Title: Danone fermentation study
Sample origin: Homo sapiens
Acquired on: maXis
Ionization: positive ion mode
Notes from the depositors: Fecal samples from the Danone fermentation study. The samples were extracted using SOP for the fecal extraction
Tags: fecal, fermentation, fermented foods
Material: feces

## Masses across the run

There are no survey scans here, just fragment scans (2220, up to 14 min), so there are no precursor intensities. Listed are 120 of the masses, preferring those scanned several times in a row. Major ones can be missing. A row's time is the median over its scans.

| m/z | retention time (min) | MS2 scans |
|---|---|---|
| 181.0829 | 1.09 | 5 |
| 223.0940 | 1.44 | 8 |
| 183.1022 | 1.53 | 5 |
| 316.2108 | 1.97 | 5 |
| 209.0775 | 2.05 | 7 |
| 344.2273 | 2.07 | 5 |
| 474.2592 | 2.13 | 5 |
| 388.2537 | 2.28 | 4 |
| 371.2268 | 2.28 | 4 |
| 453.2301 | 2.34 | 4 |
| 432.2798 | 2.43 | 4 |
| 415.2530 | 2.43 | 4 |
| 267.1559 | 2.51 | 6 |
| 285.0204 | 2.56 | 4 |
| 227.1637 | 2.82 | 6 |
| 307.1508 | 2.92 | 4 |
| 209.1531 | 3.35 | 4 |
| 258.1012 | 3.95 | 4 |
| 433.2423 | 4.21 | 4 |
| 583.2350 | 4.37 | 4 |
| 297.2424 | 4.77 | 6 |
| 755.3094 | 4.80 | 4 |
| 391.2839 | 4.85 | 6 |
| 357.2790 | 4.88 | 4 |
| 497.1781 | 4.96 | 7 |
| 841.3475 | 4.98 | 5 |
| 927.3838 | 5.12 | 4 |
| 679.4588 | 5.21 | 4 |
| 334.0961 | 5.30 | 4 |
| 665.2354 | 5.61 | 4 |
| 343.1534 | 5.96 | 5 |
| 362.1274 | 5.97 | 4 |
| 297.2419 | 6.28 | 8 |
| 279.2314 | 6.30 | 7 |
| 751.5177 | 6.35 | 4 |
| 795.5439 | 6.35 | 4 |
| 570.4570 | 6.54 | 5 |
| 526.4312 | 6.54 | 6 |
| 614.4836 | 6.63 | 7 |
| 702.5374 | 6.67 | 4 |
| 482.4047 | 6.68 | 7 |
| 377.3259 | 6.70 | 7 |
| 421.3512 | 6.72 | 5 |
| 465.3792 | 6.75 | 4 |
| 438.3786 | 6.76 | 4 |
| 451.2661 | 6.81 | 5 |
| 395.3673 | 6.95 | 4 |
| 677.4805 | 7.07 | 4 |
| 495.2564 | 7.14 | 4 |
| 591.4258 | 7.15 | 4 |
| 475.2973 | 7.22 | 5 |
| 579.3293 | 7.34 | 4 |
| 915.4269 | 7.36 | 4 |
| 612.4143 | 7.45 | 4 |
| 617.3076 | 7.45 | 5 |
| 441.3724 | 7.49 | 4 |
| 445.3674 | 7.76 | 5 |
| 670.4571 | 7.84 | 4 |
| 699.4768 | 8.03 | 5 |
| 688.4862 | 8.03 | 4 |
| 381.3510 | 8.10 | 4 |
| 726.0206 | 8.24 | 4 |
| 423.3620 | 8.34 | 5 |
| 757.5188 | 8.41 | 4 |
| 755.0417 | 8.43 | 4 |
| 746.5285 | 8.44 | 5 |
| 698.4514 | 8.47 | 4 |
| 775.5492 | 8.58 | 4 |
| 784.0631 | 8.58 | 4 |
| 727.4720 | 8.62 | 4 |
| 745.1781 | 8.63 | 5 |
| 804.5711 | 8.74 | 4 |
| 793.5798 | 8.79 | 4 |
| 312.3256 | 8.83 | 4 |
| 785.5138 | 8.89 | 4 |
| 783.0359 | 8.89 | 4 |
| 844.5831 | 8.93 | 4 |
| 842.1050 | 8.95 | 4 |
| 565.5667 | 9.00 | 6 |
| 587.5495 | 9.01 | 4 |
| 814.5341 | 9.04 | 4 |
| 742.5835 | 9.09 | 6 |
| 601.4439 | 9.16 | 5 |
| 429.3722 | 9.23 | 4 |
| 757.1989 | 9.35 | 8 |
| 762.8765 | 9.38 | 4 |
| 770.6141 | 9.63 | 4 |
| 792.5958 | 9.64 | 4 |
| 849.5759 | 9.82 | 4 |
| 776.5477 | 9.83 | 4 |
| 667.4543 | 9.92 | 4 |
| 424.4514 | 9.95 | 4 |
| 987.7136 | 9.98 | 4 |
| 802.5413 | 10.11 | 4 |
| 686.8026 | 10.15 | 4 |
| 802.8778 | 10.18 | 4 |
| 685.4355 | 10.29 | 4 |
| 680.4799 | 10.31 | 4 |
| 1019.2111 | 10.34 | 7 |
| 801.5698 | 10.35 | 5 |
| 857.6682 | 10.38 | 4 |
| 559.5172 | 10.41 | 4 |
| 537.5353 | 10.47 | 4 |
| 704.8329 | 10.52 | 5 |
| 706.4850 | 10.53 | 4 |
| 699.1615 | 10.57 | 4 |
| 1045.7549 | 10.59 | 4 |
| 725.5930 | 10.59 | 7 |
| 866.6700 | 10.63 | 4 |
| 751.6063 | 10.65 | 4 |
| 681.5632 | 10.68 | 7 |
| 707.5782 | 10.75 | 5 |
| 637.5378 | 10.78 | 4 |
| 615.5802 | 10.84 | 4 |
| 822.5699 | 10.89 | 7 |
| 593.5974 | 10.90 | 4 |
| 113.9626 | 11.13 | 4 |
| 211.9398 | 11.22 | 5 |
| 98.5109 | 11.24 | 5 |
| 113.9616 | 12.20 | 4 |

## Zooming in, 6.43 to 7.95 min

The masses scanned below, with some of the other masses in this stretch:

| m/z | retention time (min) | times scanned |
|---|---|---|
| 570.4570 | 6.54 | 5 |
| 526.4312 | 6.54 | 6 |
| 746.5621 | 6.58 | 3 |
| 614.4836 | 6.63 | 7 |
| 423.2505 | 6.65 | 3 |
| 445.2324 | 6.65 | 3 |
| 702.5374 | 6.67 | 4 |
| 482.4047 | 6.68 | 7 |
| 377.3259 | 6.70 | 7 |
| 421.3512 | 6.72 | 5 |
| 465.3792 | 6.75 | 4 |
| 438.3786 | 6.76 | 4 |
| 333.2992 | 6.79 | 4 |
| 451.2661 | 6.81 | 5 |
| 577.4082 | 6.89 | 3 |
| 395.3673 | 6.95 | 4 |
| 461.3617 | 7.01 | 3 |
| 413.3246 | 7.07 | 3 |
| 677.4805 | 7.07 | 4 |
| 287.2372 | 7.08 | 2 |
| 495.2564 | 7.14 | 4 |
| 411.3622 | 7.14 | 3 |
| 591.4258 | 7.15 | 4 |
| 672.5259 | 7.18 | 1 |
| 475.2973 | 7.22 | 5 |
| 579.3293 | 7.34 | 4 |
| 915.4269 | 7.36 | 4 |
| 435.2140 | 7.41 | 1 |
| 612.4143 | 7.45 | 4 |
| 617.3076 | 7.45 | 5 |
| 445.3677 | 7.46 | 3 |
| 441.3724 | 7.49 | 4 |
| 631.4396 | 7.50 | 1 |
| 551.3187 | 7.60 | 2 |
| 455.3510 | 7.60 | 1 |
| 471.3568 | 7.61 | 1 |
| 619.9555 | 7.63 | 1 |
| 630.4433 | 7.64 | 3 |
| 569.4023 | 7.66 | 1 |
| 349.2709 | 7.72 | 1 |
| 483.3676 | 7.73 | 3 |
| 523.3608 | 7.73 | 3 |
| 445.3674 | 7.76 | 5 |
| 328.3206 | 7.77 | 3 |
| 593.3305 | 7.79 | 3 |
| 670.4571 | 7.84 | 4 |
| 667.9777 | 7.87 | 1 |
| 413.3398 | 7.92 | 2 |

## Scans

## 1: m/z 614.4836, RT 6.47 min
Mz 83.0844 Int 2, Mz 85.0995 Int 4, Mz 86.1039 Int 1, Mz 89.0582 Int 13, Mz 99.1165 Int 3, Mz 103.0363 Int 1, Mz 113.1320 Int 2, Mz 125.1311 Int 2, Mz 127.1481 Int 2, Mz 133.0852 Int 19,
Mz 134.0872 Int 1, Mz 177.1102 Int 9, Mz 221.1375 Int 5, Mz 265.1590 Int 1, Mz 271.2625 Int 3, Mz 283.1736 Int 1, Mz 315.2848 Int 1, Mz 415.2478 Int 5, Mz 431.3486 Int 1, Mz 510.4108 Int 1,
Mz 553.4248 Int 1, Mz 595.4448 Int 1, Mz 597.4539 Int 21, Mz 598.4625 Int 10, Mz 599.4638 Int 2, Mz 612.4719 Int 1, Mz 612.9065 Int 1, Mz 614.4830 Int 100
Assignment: Tentatively CCCCCCCCCCCCCOCCOCCOCCOCCOCCOCCOCCOCCOCCO or a related isomer (C31H64O10, [M+NH4]+). Likely class: Organooxygen compounds.
Assigned peaks: 83.0844 = C6H11+; 89.0582 = C4H9O2+; 99.1165 = C7H15+; 113.1320 = C8H17+; 125.1311 = C9H17+; 127.1481 = C9H19+; 133.0852 = C6H13O3+; 177.1102 = C8H17O4+; 221.1375 = C10H21O5+; 271.2625 = C17H35O2+; 283.1736 = C12H27O7+; 510.4108 = C30H56NO5+; 553.4248 = C29H61O9+ loss of C2H7NO; 597.4539 = C31H65O10+ loss of NH3; 614.4830 = C31H68NO10+ (precursor)
Candidates for C31H64O10 [M+NH4]+, with the chance of each: CCCCCCCCCCCCCOCCOCCOCCOCCOCCOCCOCCOCCOCCO (37%); CC(C)CCCCCCCCCCOCCOCCOCCOCCOCCOCCOCCOCCOCCO (6%); CCCCCCCCCCC(C)COCCOCCOCCOCCOCCOCCOCCOCCOCCO (4%); none of these (53%)

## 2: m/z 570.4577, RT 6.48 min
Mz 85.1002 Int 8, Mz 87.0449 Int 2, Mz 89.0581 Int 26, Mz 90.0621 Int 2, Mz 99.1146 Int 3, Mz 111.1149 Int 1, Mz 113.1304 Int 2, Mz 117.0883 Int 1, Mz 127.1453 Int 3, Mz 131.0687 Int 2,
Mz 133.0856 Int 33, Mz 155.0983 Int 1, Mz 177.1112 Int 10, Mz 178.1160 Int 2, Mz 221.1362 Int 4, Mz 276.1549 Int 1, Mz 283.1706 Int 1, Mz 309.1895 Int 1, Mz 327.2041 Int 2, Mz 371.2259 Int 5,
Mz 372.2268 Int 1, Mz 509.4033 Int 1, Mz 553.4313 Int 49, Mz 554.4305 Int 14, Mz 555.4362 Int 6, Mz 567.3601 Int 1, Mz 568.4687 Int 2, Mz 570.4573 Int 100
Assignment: Best ion formula, uncertain: C29H64NO9+. The call may need more than this one scan.

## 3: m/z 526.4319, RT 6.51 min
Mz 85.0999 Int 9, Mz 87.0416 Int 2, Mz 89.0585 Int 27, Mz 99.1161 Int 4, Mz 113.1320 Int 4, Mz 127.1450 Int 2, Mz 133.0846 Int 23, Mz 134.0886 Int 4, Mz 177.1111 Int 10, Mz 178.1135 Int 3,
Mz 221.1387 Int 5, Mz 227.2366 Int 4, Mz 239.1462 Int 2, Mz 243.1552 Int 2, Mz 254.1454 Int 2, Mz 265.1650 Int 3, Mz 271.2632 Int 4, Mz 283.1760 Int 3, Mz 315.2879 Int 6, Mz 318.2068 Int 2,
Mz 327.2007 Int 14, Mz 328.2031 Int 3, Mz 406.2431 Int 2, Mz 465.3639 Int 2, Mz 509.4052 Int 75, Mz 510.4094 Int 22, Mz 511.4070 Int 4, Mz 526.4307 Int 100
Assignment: Ion C27H60NO8+, likely [M+NH4]+ of C27H56O8; structure open.

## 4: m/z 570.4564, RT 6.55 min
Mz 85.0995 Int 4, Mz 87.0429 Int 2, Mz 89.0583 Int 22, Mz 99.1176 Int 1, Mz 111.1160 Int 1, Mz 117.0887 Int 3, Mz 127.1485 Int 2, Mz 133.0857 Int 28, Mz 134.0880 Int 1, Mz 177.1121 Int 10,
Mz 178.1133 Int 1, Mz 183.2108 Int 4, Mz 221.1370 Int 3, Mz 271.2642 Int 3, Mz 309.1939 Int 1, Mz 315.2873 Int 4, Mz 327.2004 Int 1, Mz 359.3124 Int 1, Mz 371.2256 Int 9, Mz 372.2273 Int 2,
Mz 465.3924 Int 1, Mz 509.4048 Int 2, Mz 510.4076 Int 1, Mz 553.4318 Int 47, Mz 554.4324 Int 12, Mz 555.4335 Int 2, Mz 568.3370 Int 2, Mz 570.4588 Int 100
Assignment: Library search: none. No confident formula. Small ions: 133.0857 C6H13O3+, 89.0583 C4H9O2+. Often a marker: 133.0857 (polyethylene glycol unit), 89.0583 (polyethylene glycol unit); isomers are possible.

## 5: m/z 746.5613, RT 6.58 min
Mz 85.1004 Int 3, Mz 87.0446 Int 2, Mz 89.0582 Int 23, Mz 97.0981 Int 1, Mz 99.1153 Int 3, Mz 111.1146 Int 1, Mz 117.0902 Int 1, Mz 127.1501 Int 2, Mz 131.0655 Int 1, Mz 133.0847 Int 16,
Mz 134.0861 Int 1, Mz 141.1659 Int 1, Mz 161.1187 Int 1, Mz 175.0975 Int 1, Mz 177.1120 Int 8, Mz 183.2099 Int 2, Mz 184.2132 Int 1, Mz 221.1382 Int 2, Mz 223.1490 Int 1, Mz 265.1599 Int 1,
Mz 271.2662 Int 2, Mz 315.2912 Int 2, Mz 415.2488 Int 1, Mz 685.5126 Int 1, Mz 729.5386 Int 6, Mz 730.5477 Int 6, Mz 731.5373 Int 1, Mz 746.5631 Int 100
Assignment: Tentatively CCCCCCCCCCCCCOCCOCCOCCOCCOCCOCCOCCOCCOCCOCCOCCOCCO or a related isomer (C37H76O13, [M+NH4]+). Likely class: Organooxygen compounds.
Assigned peaks: 85.1004 = C6H13+; 89.0582 = C4H9O2+; 99.1153 = C7H15+; 117.0902 = C6H13O2+; 133.0847 = C6H13O3+; 177.1120 = C8H17O4+; 183.2099 = C13H27+; 221.1382 = C10H21O5+; 746.5631 = C37H80NO13+ (precursor)

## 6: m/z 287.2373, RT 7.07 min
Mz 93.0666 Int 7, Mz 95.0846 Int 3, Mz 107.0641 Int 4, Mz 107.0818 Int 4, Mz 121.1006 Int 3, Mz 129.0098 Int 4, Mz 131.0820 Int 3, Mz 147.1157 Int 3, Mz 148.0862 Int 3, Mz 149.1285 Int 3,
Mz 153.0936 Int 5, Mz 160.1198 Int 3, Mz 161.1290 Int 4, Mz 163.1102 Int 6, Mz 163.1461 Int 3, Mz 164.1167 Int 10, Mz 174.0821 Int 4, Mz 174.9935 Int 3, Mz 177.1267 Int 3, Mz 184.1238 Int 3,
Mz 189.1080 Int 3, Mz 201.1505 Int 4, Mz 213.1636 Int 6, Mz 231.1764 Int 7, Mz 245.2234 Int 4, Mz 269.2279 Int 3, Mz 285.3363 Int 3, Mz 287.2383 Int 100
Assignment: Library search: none. No confident formula. Small ions: 147.1157 C11H15+, 121.1006 C9H13+, 95.0846 C7H11+.

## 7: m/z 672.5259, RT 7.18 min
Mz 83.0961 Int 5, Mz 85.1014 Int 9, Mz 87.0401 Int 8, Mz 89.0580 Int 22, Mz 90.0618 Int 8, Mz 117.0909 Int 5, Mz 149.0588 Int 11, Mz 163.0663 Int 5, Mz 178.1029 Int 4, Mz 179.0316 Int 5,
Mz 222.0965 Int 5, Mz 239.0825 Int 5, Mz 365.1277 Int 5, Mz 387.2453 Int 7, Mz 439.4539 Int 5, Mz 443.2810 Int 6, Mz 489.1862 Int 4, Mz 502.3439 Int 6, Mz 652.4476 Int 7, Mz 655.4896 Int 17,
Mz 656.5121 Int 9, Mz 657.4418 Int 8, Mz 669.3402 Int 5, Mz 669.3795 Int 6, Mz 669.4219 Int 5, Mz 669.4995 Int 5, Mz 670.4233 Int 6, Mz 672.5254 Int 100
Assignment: Best ion formula, uncertain: C34H74NO11+.

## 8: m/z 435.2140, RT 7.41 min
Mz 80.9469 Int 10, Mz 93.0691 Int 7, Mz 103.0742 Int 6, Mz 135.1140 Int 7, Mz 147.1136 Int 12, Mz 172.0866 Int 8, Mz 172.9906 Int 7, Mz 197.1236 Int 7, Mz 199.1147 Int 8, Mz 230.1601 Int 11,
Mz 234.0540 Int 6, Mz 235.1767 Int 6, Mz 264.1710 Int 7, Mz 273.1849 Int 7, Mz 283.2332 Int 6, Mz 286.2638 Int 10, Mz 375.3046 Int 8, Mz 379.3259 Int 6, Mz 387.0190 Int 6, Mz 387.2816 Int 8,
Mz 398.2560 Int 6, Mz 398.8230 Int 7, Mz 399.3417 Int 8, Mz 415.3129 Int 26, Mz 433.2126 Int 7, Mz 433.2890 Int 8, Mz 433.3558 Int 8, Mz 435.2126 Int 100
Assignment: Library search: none. No confident formula. Small ions: 93.0691 C7H9+.

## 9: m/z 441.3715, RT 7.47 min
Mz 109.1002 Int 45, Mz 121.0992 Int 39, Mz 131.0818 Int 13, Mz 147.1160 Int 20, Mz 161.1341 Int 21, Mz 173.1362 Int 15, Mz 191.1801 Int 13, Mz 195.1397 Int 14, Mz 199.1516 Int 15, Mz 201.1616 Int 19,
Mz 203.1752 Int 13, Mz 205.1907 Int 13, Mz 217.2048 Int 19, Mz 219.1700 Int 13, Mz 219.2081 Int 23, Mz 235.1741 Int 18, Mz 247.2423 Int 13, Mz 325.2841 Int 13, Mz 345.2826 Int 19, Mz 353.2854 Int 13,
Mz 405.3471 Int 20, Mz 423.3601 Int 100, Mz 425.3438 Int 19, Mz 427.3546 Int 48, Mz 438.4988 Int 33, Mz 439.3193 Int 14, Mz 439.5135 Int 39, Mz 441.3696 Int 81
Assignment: The ion is C30H49O2+.

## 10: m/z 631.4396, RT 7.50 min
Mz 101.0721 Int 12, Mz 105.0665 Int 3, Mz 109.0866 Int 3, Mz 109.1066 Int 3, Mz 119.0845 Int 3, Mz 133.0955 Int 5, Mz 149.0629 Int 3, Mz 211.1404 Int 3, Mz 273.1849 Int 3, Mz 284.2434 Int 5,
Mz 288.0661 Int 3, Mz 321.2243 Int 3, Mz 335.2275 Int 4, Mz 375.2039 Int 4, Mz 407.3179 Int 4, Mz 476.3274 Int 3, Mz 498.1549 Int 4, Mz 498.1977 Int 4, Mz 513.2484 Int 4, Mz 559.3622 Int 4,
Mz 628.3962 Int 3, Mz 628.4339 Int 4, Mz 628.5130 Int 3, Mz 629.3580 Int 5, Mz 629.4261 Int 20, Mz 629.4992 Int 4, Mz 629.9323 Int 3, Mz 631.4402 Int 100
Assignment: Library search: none. No confident formula. Small ions: 133.0955 C5H13N2O2+, 119.0845 C9H11+.

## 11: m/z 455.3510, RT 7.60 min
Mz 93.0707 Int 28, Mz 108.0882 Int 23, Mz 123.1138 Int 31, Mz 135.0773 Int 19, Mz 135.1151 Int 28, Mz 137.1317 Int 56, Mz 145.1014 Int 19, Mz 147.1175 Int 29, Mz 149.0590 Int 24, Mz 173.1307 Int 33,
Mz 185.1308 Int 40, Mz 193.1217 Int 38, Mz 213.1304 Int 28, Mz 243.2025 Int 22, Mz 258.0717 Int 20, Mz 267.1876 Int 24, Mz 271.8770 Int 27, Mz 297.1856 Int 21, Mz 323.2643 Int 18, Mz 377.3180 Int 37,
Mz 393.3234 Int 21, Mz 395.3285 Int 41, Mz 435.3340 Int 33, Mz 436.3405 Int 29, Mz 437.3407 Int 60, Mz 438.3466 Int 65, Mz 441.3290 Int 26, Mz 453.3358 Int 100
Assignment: The ion is C30H47O3+.

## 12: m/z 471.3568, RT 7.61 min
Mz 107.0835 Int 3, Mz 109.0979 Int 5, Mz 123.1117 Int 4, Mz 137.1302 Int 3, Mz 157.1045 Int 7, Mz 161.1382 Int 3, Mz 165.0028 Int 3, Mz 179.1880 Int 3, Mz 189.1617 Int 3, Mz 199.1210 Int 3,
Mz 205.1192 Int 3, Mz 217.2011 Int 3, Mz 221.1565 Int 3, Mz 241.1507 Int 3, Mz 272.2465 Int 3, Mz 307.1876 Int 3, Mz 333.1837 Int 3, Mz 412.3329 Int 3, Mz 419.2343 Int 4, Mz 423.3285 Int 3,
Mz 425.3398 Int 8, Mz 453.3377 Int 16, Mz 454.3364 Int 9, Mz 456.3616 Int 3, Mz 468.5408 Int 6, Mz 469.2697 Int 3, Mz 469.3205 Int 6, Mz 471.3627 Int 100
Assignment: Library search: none. No confident formula. Small ions: 161.1382 C6H17N4O+.

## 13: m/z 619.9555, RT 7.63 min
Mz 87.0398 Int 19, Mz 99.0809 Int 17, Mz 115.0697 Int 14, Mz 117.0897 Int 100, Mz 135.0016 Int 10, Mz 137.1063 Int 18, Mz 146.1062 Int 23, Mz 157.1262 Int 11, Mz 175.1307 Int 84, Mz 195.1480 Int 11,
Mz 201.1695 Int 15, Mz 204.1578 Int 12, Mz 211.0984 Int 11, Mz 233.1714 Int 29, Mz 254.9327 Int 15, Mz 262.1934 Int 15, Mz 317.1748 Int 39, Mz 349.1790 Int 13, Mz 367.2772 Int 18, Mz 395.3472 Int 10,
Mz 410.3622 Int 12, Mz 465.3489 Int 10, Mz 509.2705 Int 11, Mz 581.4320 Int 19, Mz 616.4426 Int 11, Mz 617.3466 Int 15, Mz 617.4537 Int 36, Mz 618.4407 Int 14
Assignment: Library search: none. No confident formula. Small ions: 137.1063 C8H13N2+.

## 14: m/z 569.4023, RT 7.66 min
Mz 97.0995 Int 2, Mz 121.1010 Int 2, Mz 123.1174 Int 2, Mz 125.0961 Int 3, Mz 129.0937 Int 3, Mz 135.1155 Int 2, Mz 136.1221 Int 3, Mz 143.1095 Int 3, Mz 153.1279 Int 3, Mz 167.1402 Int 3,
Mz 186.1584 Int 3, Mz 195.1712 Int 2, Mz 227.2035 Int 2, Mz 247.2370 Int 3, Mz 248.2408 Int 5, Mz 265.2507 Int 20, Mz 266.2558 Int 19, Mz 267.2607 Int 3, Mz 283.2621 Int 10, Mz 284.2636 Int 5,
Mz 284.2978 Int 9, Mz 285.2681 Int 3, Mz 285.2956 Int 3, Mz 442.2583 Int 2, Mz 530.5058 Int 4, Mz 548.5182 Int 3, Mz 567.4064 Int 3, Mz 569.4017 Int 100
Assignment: Best ion formula, uncertain: C30H58NaO8+. Another ion of the same compound would help confirm this.

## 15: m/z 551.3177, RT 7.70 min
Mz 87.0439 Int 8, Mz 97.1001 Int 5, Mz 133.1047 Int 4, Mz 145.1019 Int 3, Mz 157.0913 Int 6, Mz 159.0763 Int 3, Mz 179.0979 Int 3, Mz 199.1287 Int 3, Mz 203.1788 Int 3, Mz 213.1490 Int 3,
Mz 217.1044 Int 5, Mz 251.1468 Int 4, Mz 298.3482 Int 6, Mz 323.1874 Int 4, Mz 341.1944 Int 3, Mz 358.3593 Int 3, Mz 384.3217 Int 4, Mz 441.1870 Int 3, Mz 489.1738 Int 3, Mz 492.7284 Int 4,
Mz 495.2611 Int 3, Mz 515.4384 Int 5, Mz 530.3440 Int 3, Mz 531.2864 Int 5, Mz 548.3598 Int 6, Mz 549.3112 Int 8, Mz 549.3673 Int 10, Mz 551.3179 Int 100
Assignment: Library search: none. No confident formula. Small ions: 97.1001 C7H13+, 87.0439 C4H7O2+.

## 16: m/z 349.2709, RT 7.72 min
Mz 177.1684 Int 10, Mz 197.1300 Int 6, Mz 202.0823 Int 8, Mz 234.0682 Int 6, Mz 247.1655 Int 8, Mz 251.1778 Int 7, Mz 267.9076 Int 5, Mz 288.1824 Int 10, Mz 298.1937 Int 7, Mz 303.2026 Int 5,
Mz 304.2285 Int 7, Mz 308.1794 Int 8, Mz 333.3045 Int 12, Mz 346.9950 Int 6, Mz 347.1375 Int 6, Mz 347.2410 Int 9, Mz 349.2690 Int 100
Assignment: The ion is C20H38NaO3+. Another ion of the same compound would help confirm this.

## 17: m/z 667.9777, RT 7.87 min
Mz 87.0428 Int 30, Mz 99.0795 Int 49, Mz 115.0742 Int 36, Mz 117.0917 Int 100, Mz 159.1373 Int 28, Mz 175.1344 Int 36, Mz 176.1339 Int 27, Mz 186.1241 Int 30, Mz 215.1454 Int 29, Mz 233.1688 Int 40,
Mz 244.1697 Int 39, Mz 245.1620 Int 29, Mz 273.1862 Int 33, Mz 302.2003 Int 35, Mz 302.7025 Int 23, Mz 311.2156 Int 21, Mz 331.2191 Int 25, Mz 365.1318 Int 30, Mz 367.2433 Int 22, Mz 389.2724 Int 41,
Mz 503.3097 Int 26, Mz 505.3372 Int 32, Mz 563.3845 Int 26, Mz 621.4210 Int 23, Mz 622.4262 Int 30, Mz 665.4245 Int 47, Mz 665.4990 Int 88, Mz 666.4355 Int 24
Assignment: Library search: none. No confident formula. Small ions: 159.1373 C9H19O2+, 87.0428 C4H7O2+.

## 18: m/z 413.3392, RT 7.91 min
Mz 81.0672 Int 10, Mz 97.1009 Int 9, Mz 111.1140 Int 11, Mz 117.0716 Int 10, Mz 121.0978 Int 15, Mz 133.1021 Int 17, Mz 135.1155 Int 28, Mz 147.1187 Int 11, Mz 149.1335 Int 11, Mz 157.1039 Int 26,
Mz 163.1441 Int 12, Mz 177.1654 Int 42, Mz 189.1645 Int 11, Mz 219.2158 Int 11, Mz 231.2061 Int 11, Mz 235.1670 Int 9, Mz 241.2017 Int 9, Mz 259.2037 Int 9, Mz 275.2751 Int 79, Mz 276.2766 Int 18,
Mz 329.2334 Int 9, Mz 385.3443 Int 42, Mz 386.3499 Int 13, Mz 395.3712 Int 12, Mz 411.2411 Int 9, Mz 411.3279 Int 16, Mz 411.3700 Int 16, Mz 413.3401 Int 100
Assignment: The ion is C28H45O2+. A better scan would help confirm this.

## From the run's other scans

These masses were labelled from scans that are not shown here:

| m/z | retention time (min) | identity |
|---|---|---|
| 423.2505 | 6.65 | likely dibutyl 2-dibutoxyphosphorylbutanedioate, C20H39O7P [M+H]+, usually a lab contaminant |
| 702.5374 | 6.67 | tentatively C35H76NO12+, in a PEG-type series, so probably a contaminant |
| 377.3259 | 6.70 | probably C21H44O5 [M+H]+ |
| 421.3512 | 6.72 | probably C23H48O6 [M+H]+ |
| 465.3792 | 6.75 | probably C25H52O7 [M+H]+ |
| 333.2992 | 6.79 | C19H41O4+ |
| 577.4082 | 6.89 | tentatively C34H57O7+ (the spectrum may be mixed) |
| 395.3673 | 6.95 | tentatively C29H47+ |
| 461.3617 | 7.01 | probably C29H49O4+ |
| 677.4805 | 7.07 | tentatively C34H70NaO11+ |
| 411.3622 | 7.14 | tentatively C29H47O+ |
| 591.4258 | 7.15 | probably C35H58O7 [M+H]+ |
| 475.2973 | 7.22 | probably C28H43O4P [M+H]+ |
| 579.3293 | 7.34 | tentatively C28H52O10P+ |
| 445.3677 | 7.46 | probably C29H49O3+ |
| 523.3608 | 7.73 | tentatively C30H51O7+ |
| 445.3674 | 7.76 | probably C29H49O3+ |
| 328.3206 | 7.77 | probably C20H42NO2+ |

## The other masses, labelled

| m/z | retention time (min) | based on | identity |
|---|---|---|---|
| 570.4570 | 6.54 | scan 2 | tentatively C29H64NO9+, in a PEG-type series, so probably a contaminant |
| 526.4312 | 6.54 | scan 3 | probably C27H56O8 [M+NH4]+, in a PEG-type series, so probably a contaminant |
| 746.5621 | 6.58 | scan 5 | tentatively CCCCCCCCCCCCCOCCOCCOCCOCCOCCOCCOCCOCCOCCOCCOCCOCCO or an isomer, C37H76O13 [M+NH4]+, usually a lab contaminant |
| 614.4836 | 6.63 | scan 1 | tentatively CCCCCCCCCCCCCOCCOCCOCCOCCOCCOCCOCCOCCOCCO or an isomer, C31H64O10 [M+NH4]+, usually a lab contaminant |
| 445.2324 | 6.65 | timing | probably [M+Na]+ of the molecule that gives 423.2505 (likely dibutyl 2-dibutoxyphosphorylbutanedioate), usually a lab contaminant |
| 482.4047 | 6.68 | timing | probably [M+NH4]+ of the molecule that gives 465.3792 (C25H52O7) |
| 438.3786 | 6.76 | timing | probably [M+NH4]+ of the molecule that gives 421.3512 (C23H48O6) |
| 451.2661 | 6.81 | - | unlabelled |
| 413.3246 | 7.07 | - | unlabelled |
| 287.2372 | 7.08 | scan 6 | unlabelled |
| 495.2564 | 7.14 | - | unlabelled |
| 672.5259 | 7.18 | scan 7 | tentatively C34H74NO11+ |
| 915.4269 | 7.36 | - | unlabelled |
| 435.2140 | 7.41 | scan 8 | unlabelled |
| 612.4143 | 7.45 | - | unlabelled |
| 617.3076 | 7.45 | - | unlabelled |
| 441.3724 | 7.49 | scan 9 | probably C30H49O2+ |
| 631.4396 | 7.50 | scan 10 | unlabelled |
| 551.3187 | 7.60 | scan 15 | unlabelled |
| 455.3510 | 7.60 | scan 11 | probably C30H47O3+ |
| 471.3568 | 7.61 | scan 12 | unlabelled |
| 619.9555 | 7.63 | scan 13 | unlabelled |
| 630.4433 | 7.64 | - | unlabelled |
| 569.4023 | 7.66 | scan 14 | tentatively C30H58NaO8+ |
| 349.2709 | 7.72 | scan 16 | probably C20H38NaO3+ |
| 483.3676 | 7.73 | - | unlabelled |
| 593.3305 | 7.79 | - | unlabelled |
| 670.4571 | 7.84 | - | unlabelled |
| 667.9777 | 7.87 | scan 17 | unlabelled |
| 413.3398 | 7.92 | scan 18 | probably C28H45O2+ |

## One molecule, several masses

- At 6.65 min, 2 masses probably come from one molecule, likely dibutyl 2-dibutoxyphosphorylbutanedioate (C20H39O7P), usually a lab contaminant: 423.2505 [M+H]+ and 445.2324 [M+Na]+.
- At 6.72 min, 2 masses probably come from one molecule, C23H48O6: 421.3512 [M+H]+ and 438.3786 [M+NH4]+.
- At 6.75 min, 2 masses probably come from one molecule, C25H52O7: 465.3792 [M+H]+ and 482.4047 [M+NH4]+.